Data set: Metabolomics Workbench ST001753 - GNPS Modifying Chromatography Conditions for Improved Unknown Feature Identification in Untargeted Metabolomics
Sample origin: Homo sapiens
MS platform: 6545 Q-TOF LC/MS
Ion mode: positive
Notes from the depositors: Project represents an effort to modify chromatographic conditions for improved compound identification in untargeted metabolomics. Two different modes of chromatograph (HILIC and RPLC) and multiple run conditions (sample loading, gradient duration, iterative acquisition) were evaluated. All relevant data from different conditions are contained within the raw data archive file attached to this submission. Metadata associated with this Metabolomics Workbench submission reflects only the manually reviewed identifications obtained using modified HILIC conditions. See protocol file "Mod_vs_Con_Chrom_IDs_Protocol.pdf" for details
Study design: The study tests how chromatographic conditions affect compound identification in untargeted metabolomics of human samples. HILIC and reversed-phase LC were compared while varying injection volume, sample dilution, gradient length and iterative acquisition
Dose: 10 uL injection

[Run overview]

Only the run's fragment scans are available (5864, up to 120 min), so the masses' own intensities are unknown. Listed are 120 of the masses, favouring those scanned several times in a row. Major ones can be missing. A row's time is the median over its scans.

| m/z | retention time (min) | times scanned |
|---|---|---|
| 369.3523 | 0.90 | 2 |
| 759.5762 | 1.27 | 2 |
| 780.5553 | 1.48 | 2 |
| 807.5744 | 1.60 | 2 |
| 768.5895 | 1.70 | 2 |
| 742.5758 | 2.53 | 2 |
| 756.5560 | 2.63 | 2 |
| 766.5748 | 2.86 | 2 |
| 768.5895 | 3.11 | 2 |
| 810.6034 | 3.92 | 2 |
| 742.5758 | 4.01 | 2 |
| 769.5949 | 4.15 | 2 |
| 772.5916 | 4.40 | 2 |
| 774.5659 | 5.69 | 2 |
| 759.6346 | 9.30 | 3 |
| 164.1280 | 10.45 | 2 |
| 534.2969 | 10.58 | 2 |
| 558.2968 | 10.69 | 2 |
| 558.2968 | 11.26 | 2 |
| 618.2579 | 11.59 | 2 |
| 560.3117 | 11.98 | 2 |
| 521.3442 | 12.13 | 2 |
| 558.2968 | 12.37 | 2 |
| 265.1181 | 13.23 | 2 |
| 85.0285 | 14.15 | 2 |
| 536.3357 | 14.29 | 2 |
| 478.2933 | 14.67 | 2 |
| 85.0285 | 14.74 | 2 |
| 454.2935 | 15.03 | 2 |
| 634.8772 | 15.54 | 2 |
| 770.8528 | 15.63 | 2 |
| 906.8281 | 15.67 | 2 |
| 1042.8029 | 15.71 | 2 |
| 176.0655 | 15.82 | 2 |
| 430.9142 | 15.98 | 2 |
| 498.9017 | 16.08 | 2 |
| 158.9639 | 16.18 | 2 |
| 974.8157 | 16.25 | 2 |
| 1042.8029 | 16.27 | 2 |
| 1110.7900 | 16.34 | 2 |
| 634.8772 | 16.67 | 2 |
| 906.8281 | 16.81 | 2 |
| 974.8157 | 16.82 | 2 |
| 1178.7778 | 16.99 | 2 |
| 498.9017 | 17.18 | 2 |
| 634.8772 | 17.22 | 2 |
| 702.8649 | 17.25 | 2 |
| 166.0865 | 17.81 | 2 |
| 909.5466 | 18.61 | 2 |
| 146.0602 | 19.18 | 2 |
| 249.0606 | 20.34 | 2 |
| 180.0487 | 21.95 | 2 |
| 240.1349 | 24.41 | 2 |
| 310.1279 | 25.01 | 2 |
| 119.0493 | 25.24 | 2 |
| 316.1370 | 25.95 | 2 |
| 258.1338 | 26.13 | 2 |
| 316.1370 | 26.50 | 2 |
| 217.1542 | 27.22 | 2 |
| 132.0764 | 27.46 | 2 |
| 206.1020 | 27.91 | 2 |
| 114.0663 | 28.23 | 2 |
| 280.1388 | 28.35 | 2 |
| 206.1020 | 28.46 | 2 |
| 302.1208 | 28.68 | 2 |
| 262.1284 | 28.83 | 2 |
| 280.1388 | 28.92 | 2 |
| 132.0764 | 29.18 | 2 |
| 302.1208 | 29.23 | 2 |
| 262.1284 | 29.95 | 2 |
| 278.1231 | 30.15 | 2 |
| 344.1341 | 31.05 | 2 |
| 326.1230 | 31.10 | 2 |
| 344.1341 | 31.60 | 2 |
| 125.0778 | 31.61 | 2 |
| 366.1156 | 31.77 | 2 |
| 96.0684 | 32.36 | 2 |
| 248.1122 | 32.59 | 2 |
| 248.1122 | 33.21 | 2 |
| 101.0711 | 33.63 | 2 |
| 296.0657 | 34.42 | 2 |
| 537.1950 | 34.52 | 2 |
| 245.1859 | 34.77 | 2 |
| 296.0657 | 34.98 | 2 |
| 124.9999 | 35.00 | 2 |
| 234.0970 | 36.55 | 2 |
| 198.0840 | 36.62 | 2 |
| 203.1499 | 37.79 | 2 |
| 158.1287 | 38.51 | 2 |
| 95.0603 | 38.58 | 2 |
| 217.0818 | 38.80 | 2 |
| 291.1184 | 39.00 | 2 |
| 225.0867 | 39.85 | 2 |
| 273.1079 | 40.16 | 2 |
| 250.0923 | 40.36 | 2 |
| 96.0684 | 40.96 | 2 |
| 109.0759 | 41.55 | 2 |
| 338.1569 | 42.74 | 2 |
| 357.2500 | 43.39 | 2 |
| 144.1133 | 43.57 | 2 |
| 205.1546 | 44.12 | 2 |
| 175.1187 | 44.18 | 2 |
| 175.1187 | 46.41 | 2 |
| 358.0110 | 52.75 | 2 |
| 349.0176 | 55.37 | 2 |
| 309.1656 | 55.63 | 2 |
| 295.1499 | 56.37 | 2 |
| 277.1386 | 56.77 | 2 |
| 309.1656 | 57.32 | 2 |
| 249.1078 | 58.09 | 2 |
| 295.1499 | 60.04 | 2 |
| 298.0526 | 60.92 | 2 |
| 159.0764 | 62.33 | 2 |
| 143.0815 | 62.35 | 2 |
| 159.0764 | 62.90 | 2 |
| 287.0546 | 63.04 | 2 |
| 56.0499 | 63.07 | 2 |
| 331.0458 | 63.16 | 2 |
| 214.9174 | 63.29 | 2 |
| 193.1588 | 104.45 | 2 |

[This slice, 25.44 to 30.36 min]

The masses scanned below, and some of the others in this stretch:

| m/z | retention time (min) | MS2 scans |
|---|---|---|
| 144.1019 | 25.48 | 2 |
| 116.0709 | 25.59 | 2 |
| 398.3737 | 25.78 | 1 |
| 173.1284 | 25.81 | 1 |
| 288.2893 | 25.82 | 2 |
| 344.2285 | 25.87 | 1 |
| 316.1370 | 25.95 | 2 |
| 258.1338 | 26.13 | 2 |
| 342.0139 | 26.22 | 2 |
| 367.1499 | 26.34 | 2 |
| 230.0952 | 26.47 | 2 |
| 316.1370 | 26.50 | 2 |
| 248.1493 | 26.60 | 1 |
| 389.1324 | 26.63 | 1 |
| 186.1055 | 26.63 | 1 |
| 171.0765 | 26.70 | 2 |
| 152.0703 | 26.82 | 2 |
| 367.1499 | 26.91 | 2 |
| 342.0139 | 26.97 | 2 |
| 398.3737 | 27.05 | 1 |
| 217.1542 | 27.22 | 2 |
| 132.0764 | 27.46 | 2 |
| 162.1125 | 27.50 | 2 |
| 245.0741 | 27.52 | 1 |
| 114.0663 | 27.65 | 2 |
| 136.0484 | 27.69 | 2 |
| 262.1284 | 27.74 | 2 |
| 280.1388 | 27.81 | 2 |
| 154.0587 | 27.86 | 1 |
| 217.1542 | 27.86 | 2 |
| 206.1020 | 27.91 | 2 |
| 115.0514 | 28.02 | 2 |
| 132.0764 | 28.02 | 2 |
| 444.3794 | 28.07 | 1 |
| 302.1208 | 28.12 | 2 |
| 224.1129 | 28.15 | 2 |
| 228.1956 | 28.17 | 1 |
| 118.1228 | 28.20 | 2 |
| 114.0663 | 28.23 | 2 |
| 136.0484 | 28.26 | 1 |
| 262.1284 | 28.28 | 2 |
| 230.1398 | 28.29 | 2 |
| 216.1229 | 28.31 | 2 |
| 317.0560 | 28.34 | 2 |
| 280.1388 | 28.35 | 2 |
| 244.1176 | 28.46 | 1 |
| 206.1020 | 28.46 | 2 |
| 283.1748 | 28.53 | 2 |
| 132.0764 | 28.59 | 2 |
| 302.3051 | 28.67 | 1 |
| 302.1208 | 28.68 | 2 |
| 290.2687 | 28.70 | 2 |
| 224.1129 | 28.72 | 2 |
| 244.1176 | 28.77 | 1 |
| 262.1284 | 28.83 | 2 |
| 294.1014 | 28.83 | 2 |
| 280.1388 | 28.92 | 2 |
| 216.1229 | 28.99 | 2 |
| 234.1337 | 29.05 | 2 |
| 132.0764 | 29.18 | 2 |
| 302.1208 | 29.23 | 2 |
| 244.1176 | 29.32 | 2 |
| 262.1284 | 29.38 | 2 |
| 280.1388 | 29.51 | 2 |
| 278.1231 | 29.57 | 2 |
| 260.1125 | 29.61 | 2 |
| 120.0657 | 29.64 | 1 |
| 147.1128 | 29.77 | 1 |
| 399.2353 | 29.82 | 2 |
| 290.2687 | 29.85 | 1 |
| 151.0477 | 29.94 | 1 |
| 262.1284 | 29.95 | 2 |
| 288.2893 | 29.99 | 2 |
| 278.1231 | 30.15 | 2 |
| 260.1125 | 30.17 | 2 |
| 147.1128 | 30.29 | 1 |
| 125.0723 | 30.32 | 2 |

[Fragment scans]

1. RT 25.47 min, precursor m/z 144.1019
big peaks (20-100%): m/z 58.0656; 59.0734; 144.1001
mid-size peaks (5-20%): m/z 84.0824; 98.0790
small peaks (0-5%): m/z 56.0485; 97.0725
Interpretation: Composition C7H14NO2+; not identified further.
Assigned peaks: 56.0485: C3H6N+ (C4H8O2 lost) | 58.0656: C3H8N+ (C4H6O2 lost) | 144.1001: precursor
Structure candidates for C7H14NO2 [M]+, most likely first: trimethyl-(2-oxooxolan-3-yl)azanium, C[N+](C)(C)C1CCOC1=O 0.15 | 4-(trimethylammonio)but-2-enoate, C[N+](C)(C)CC=CC(=O)O 0.07 | none of these 0.78

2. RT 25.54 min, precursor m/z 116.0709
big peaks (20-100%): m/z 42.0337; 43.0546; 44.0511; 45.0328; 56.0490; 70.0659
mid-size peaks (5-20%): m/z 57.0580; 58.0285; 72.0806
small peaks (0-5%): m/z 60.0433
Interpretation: Composition C5H10NO2+; not identified further.
Assigned peaks: 42.0337: C2H4N+ (C3H6O2 lost) | 43.0546: C3H7+ (C2H3NO2 lost) | 45.0328: C2H5O+ (C3H5NO lost) | 56.0490: C3H6N+ (C2H4O2 lost) | 58.0285: C2H4NO+ (C3H6O lost) | 70.0659: C4H8N+ (CH2O2 lost) | 72.0806: C4H10N+ (CO2 lost)

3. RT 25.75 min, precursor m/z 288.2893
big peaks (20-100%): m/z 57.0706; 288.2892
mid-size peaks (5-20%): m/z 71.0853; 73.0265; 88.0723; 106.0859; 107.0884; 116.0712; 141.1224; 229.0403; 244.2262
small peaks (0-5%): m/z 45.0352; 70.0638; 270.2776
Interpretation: Composition C17H38NO2+; not identified further. Likely class: Fatty Acyls.
Assigned peaks: 57.0706: C4H9+ | 71.0853: C5H11+ | 106.0859: C4H12NO2+ | 244.2262: C14H30NO2+ (C3H8 lost) | 288.2892: precursor

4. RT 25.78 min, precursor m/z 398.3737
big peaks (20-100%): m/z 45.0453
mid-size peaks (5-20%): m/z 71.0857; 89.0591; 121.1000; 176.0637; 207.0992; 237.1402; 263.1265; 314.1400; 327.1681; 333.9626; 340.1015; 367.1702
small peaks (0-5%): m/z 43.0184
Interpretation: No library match. Formula candidates: C23H48N3O2+, score 0.18. Small ions: 89.0591 C4H9O2+, 71.0857 C5H11+.

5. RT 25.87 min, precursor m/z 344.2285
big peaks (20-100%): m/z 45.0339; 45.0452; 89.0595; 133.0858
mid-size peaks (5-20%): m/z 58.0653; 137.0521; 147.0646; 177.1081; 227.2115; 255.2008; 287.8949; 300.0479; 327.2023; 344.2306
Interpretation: heptaethylene glycol, OCCOCCOCCOCCOCCOCCOCCO; C14H30O8, [M+NH4]+. No standard was run. Likely class: Organooxygen compounds.
Assigned peaks: 45.0339: C2H5O+ | 89.0595: C4H9O2+ (piece *CCOCCO) | 133.0858: C6H13O3+ (piece *CCOCCOCCO) | 147.0646: C6H11O4+ | 327.2023: C14H31O8+ (NH3 lost) | 344.2306: precursor
Structure candidates for C14H30O8 [M+NH4]+, most likely first: heptaethylene glycol, OCCOCCOCCOCCOCCOCCOCCO 0.94 | none of these 0.06

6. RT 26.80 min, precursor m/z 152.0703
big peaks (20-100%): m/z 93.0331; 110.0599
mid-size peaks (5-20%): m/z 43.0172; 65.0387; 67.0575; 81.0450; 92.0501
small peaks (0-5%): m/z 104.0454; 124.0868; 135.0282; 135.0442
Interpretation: [M+H]+, C8H9NO2, CC(=O)Nc1ccc(O)cc1, Acetaminophen [level 2] Could also be 2-Acetamidophenol (CC(=O)Nc1ccccc1O). (Benzenoids / Phenols).
Assigned peaks: 43.0172: C2H3O+ | 65.0387: C5H5+ (C3H5NO2 lost) | 92.0501: C6H6N+ (C2H4O2 lost) | 93.0331: C6H5O+ (C2H5NO lost) | 110.0599: C6H8NO+ (C2H2O lost)

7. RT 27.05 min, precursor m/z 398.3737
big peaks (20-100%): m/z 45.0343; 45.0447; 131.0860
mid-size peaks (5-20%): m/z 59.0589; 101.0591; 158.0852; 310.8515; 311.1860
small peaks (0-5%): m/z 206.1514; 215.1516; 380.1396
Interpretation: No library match. Formula candidates: C23H48N3O2+, score 0.51. The first would be C23H47N3O2 as [M+H]+. If C23H48N3O2+: peaks explained: 131.0860 C10H11+, 101.0591 C5H9O2+, 45.0343 C2H5O+.

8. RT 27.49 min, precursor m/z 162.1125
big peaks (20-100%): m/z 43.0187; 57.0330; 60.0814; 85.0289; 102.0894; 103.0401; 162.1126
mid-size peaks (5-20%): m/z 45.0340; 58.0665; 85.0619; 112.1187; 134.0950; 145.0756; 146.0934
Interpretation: Tentative composition C7H16NO3+. The call may need more than this one scan.
Assigned peaks: 43.0187: C2H3O+ | 45.0340: C2H5O+ | 57.0330: C3H5O+ | 60.0814: C3H10N+ | 85.0289: C4H5O2+ | 162.1126: precursor

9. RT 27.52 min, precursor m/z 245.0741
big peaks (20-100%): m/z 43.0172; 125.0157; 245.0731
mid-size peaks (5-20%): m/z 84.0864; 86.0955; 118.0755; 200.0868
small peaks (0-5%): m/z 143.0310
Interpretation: Tentative composition C7H14N2NaO6+. This scan alone may not settle the call.

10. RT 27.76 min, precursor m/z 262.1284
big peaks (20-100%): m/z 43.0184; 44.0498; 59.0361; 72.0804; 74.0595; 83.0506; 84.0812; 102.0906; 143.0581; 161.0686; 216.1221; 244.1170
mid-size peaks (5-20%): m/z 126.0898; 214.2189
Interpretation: Tentative composition C11H20NO6+. Likely class: Carboxylic acids and derivatives.
Assigned peaks: 43.0184: C2H3O+ | 44.0498: C2H6N+ | 72.0804: C4H10N+ | 74.0595: C3H8NO+ | 84.0812: C5H10N+ | 102.0906: C5H12NO+ | 216.1221: C10H18NO4+ (CH2O2 lost) | 244.1170: C11H18NO5+ (H2O lost)

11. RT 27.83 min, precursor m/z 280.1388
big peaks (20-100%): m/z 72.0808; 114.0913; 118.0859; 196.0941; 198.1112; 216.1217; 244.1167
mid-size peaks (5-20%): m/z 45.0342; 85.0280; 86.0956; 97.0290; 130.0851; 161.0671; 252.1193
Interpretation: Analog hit: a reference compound | CC(C)(C)C(N)C(=O)OCC(=O)C(O)C(O)C(O)CO | [M+H]+ | delta -14.0157 | -CH2. Formula C11H21NO7, [M+H]+. The formula is firmer than the structure.
Assigned peaks: 72.0808: C4H10N+ | 85.0280: C4H5O2+ | 86.0956: C5H12N+ | 97.0290: C5H5O2+ | 114.0913: C6H12NO+ | 118.0859: C5H12NO2+ | 198.1112: C10H16NO3+ | 216.1217: C10H18NO4+ (CH2O2 + H2O lost) | 244.1167: C11H18NO5+ (2 H2O lost)

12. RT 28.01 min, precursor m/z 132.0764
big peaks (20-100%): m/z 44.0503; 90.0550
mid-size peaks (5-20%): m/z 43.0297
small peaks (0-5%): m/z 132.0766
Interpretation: [M+H]+ of Creatine (C4H9N3O2); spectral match. CN(CC(=O)O)C(=N)N. (Carboxylic acids and derivatives).
Assigned peaks: 44.0503: C2H6N+ (C2H4N2O2 lost) | 90.0550: C3H8NO2+ (CH2N2 lost) | 132.0766: precursor

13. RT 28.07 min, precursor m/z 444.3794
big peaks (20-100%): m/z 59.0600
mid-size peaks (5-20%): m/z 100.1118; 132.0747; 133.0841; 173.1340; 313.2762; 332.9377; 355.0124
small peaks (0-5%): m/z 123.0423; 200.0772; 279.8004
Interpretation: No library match. Formula candidates: C24H50N3O4+, score 0.11. Small ions: 100.1118 C6H14N+, 59.0600 C2H7N2+.

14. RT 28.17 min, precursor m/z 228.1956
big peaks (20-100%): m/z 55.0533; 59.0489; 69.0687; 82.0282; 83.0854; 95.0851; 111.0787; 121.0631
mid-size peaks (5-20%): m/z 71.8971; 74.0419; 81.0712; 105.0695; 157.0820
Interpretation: Composition C13H26NO2+; not identified further.
Assigned peaks: 55.0533: C4H7+ | 59.0489: C3H7O+ | 82.0282: C4H4NO+ | 83.0854: C6H11+ | 95.0851: C7H11+ | 105.0695: C8H9+

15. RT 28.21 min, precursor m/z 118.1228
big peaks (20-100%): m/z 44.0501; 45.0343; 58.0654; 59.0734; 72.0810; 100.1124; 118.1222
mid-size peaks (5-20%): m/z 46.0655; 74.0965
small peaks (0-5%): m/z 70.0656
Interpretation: [M+H]+ of C6H15NO, probably N,N-Diethylethanolamine, CCN(CC)CCO. Likely class: Organonitrogen compounds.
Assigned peaks: 44.0501: C2H6N+ (C4H10O lost) | 45.0343: C2H5O+ (C4H11N lost) | 46.0655: C2H8N+ (C4H8O lost) | 58.0654: C3H8N+ (C3H8O lost) | 72.0810: C4H10N+ (C2H6O lost) | 74.0965: C4H12N+ (C2H4O lost) | 100.1124: C6H14N+ (H2O lost) | 118.1222: precursor
Structure candidates for C6H15NO [M+H]+, most likely first: N,N-Diethylethanolamine, CCN(CC)CCO 0.80 | none of these 0.20

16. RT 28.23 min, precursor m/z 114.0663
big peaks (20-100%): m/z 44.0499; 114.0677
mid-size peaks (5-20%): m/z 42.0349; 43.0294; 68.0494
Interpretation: [M+H]+ of C4H7N3O; a weak lead is Creatinine, CN1CC(=O)NC1=N or something close to it.
Assigned peaks: 44.0499: C2H6N+ (C2H2N2O lost)
Structure candidates for C4H7N3O [M+H]+, most likely first: Creatinine, CN1CC(=O)NC1=N 0.50 | none of these 0.50

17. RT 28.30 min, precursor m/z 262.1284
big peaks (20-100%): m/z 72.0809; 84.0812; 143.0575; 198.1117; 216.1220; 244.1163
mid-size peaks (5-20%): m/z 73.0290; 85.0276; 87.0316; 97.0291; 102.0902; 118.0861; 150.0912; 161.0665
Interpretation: Composition C11H20NO6+; not identified further. Likely class: Carboxylic acids and derivatives.
Assigned peaks: 72.0809: C4H10N+ | 73.0290: C3H5O2+ | 84.0812: C5H10N+ | 85.0276: C4H5O2+ | 97.0291: C5H5O2+ | 118.0861: C5H12NO2+ | 150.0912: C9H12NO+ | 198.1117: C10H16NO3+ (CH2O2 + H2O lost) | 216.1220: C10H18NO4+ (CH2O2 lost) | 244.1163: C11H18NO5+ (H2O lost)

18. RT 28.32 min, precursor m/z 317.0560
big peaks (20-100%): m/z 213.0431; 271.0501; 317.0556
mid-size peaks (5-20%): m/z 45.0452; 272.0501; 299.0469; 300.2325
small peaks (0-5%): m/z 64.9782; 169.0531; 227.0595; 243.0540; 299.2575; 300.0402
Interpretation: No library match. Formula candidates: C15H10FN2O5+, score 0.68; C12H15Cl2N4O2+, score 0.17. The first would be C15H9FN2O5 as [M+H]+. If C15H10FN2O5+: assigned ions: 299.0469 C15H8FN2O4+, 271.0501 C14H8FN2O3+. Neutral losses: CH2O2 to 271.0501.

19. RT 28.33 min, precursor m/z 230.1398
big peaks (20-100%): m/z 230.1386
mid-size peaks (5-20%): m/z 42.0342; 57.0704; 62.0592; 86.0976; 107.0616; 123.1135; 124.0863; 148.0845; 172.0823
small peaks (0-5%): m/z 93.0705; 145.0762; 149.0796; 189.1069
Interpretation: Tentative composition C12H16N5+.
Assigned peaks: 42.0342: C2H4N+ | 57.0704: C4H9+ | 93.0705: C7H9+ | 124.0863: C6H10N3+ | 145.0762: C9H9N2+ (C3H7N3 lost) | 230.1386: precursor

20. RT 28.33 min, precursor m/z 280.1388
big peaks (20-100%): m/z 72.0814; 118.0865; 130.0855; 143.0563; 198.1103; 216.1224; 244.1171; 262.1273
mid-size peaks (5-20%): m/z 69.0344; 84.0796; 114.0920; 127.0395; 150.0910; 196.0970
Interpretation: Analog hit: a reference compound | CC(C)(C)C(N)C(=O)OCC(=O)C(O)C(O)C(O)CO | [M+H]+ | delta -14.0157 | -CH2. That gives C11H21NO7 ([M+H]+). The formula is firmer than the structure.
Assigned peaks: 72.0814: C4H10N+ | 114.0920: C6H12NO+ | 118.0865: C5H12NO2+ | 130.0855: C6H12NO2+ | 150.0910: C9H12NO+ | 196.0970: C10H14NO3+ | 216.1224: C10H18NO4+ (CH2O2 + H2O lost) | 244.1171: C11H18NO5+ (2 H2O lost) | 262.1273: C11H20NO6+ (H2O lost)

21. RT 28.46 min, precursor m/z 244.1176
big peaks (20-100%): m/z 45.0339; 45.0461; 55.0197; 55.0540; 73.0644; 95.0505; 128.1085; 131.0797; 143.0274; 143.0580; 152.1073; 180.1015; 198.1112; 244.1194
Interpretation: Tentative composition C11H18NO5+.

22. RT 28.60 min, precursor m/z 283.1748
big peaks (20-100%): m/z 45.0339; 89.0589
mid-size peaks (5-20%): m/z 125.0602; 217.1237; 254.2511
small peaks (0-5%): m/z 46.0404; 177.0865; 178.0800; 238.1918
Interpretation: Tentatively Hexaethylene glycol, OCCOCCOCCOCCOCCOCCO (C12H26O7, [M+H]+). Likely class: Organooxygen compounds.
Assigned peaks: 45.0339: C2H5O+ | 89.0589: C4H9O2+ | 125.0602: C7H9O2+
Structure candidates for C12H26O7 [M+H]+, most likely first: Hexaethylene glycol, OCCOCCOCCOCCOCCOCCO 0.67 | none of these 0.33

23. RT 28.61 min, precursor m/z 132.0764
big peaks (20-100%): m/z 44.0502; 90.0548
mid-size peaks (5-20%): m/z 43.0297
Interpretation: Creatine, CN(CC(=O)O)C(=N)N; C4H9N3O2, [M+H]+. No standard was run. Likely class: Carboxylic acids and derivatives.
Assigned peaks: 44.0502: C2H6N+ (C2H4N2O2 lost) | 90.0548: C3H8NO2+ (CH2N2 lost)
Structure candidates for C4H9N3O2 [M+H]+, most likely first: Creatine, CN(CC(=O)O)C(=N)N 0.91 | none of these 0.09

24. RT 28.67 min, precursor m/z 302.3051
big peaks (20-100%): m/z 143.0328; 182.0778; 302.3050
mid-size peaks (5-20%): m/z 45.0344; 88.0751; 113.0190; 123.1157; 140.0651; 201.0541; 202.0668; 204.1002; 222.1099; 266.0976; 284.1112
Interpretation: Tentative composition C18H40NO2+.

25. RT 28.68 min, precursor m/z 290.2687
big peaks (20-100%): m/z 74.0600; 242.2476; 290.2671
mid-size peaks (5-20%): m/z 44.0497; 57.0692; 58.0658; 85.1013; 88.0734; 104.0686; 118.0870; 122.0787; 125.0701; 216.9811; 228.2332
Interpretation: Ion C16H36NO3+, likely [M+H]+ of C16H35NO3; structure open.
Assigned peaks: 44.0497: C2H6N+ | 57.0692: C4H9+ | 58.0658: C3H8N+ | 74.0600: C3H8NO+ | 85.1013: C6H13+ | 118.0870: C5H12NO2+ | 228.2332: C14H30NO+ (C2H6O2 lost) | 242.2476: C15H32NO+ (CH4O2 lost) | 290.2671: precursor

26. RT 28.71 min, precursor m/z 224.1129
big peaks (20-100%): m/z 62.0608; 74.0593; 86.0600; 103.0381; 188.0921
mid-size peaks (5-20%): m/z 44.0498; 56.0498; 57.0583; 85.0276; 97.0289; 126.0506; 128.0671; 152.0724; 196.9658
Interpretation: Ion C8H18NO6+, likely [M+H]+ of C8H17NO6; structure open.
Assigned peaks: 44.0498: C2H6N+ | 56.0498: C3H6N+ | 62.0608: C2H8NO+ | 74.0593: C3H8NO+ | 85.0276: C4H5O2+ | 86.0600: C4H8NO+ | 97.0289: C5H5O2+ | 103.0381: C4H7O3+ | 188.0921: C8H14NO4+ (2 H2O lost)
Structure candidates for C8H17NO6 [M+H]+, most likely first: 2-aminoethyl beta-glucoside, NCCOC1OC(CO)C(O)C(O)C1O 0.07 | 4-(2-aminoethoxy)-6-(hydroxymethyl)oxane-2,3,5-triol, NCCOC1C(O)C(O)OC(CO)C1O 0.04 | none of these 0.89

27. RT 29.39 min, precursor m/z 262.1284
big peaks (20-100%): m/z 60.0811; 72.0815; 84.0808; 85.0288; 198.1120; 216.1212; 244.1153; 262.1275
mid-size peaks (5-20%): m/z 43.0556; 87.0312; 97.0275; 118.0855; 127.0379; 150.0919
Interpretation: Lipid: CAR 4:1;O2 (C11H19NO6, [M+H]+).
Assigned peaks: 60.0811: C3H10N+ | 72.0815: C4H10N+ | 84.0808: C5H10N+ | 85.0288: C4H5O2+ | 97.0275: C5H5O2+ | 118.0855: C5H12NO2+ | 127.0379: C6H7O3+ | 150.0919: C9H12NO+ | 198.1120: C10H16NO3+ (CH2O2 + H2O lost) | 262.1275: precursor

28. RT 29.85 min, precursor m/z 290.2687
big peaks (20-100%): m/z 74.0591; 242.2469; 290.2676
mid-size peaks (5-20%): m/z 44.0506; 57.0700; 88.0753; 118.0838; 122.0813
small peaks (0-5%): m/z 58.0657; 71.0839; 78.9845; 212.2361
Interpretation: Composition C16H36NO3+; not identified further. Likely class: Organonitrogen compounds.
Assigned peaks: 57.0700: C4H9+ | 58.0657: C3H8N+ | 74.0591: C3H8NO+ | 88.0753: C4H10NO+ | 122.0813: C4H12NO3+ | 212.2361: C14H30N+ (C2H6O3 lost) | 242.2469: C15H32NO+ (CH4O2 lost) | 290.2676: precursor
Structure candidates for C16H35NO3 [M+H]+, most likely first: N,N-bis(2-hydroxyethyl)dodecan-1-amine oxide, CCCCCCCCCCCC[N+]([O-])(CCO)CCO 0.52 | none of these 0.48

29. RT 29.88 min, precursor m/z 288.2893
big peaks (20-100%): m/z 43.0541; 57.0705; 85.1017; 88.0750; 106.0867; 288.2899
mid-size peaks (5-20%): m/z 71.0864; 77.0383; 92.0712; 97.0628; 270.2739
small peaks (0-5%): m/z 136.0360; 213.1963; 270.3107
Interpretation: Composition C17H38NO2+; not identified further.
Assigned peaks: 43.0541: C3H7+ | 57.0705: C4H9+ | 71.0864: C5H11+ | 85.1017: C6H13+ | 288.2899: precursor

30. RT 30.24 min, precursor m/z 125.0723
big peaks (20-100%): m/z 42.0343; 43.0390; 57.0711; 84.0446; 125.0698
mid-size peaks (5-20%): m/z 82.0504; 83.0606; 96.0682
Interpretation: Composition C6H9N2O+; not identified further.
Assigned peaks: 42.0343: C2H4N+ (C4H5NO lost) | 83.0606: C4H7N2+ (C2H2O lost) | 84.0446: C4H6NO+ (C2H3N lost) | 125.0698: precursor

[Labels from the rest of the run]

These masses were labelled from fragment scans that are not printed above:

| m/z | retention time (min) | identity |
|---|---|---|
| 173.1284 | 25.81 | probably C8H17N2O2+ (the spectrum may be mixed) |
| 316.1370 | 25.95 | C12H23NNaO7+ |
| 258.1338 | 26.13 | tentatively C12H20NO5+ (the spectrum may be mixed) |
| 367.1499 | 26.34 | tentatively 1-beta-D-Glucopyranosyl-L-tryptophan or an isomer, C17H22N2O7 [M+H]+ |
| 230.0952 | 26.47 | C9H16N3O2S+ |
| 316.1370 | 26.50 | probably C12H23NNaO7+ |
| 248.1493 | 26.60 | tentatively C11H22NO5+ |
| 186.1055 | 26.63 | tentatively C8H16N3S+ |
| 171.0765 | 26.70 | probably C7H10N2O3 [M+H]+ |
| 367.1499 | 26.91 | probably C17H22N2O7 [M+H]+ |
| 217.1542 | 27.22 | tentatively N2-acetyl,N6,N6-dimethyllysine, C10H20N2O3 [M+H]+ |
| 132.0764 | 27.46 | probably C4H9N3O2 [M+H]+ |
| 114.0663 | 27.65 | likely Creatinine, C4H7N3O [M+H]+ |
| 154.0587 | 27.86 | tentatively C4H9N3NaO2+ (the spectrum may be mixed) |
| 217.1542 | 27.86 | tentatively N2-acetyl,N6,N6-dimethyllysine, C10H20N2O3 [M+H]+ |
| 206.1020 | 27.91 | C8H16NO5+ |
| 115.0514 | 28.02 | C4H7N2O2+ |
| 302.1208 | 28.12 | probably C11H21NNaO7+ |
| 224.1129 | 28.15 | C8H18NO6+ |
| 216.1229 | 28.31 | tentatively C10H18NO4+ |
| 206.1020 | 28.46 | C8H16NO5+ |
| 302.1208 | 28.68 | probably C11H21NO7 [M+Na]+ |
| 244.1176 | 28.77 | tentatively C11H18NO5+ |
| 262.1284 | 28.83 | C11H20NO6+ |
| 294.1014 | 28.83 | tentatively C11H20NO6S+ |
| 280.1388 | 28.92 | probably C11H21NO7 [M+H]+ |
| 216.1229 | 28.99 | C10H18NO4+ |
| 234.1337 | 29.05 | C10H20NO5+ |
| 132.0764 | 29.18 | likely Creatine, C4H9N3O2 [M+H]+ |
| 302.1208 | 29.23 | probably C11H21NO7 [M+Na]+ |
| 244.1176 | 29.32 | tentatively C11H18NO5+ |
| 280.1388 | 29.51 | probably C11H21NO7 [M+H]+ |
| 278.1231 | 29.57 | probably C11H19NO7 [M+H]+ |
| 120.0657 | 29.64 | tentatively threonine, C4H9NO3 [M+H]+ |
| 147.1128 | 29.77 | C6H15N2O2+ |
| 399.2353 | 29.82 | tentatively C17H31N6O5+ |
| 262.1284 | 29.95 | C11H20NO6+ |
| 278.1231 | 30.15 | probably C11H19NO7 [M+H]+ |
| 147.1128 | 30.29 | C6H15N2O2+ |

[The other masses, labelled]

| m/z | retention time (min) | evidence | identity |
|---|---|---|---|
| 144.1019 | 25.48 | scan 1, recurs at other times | C7H14NO2+ (perhaps background, or a peak's tail) |
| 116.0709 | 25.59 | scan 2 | C5H10NO2+ |
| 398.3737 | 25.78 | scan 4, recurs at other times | no label (perhaps background, or a peak's tail) |
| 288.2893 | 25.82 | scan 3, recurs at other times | C17H38NO2+ (perhaps background, or a peak's tail) |
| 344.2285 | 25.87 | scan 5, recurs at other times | heptaethylene glycol, C14H30O8 [M+NH4]+, usually a lab contaminant (perhaps background, or a peak's tail) |
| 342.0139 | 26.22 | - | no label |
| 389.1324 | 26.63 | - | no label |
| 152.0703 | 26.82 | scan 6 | putatively Acetaminophen or an isomer, C8H9NO2 [M+H]+ |
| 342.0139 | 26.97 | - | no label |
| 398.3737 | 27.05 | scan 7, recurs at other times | no label (perhaps background, or a peak's tail) |
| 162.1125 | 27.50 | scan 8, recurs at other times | tentatively C7H16NO3+ (perhaps background, or a peak's tail) |
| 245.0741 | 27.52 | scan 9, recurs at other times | tentatively C7H14N2NaO6+ (perhaps background, or a peak's tail) |
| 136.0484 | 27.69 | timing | probably [M+Na]+ of the molecule that gives 114.0663 (likely Creatinine) |
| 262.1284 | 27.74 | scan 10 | tentatively C11H20NO6+ |
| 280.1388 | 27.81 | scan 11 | probably C11H21NO7 [M+H]+ |
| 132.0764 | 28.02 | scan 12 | putatively Creatine, C4H9N3O2 [M+H]+ |
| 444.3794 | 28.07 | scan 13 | no label |
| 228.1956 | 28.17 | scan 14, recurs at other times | C13H26NO2+ (perhaps background, or a peak's tail) |
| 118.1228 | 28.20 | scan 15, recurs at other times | likely N,N-Diethylethanolamine, C6H15NO [M+H]+, usually a lab contaminant (perhaps background, or a peak's tail) |
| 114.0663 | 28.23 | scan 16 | tentatively Creatinine or an isomer, C4H7N3O [M+H]+ |
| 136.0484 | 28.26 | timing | probably [M+Na]+ of the molecule that gives 114.0663 (tentatively Creatinine or an isomer) |
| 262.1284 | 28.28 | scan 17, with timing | probably [M+H-H2O]+ of the molecule that gives 280.1388 (C11H21NO7) |
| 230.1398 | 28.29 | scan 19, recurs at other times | tentatively C12H16N5+ (perhaps background, or a peak's tail) |
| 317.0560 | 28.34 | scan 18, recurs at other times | no label (perhaps background, or a peak's tail) |
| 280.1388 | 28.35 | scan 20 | probably C11H21NO7 [M+H]+ |
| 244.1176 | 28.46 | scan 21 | tentatively C11H18NO5+ |
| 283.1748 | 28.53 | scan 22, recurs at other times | tentatively Hexaethylene glycol, C12H26O7 [M+H]+, usually a lab contaminant (perhaps background, or a peak's tail) |
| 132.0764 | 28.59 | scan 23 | Creatine, C4H9N3O2 [M+H]+ |
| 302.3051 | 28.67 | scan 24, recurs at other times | tentatively C18H40NO2+ (perhaps background, or a peak's tail) |
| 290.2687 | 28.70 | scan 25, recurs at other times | probably C16H35NO3 [M+H]+ (perhaps background, or a peak's tail) |
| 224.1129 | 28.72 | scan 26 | probably C8H17NO6 [M+H]+ |
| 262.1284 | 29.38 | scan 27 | CAR 4:1;O2, C11H19NO6 [M+H]+ |
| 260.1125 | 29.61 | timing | probably [M+H-H2O]+ of the molecule that gives 278.1231 (C11H19NO7) |
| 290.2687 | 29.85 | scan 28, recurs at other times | C16H36NO3+ (perhaps background, or a peak's tail) |
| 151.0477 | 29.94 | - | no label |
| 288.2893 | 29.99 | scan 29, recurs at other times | C17H38NO2+ (perhaps background, or a peak's tail) |
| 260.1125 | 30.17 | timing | probably [M+H-H2O]+ of the molecule that gives 278.1231 (C11H19NO7) |
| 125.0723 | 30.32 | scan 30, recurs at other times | C6H9N2O+ (perhaps background, or a peak's tail) |

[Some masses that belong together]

- At 27.65 min, 2 masses probably come from one molecule, likely Creatinine (C4H7N3O): 114.0663 [M+H]+ and 136.0484 [M+Na]+.
- At 28.23 min, 2 masses probably come from one molecule, tentatively Creatinine or an isomer (C4H7N3O): 114.0663 [M+H]+ and 136.0484 [M+Na]+.
- At 28.35 min, 2 masses probably come from one molecule, C11H21NO7: 280.1388 [M+H]+ and 262.1284 [M+H-H2O]+.
- At 29.57 min, 2 masses probably come from one molecule, C11H19NO7: 278.1231 [M+H]+ and 260.1125 [M+H-H2O]+.
- At 30.15 min, 2 masses probably come from one molecule, C11H19NO7: 278.1231 [M+H]+ and 260.1125 [M+H-H2O]+.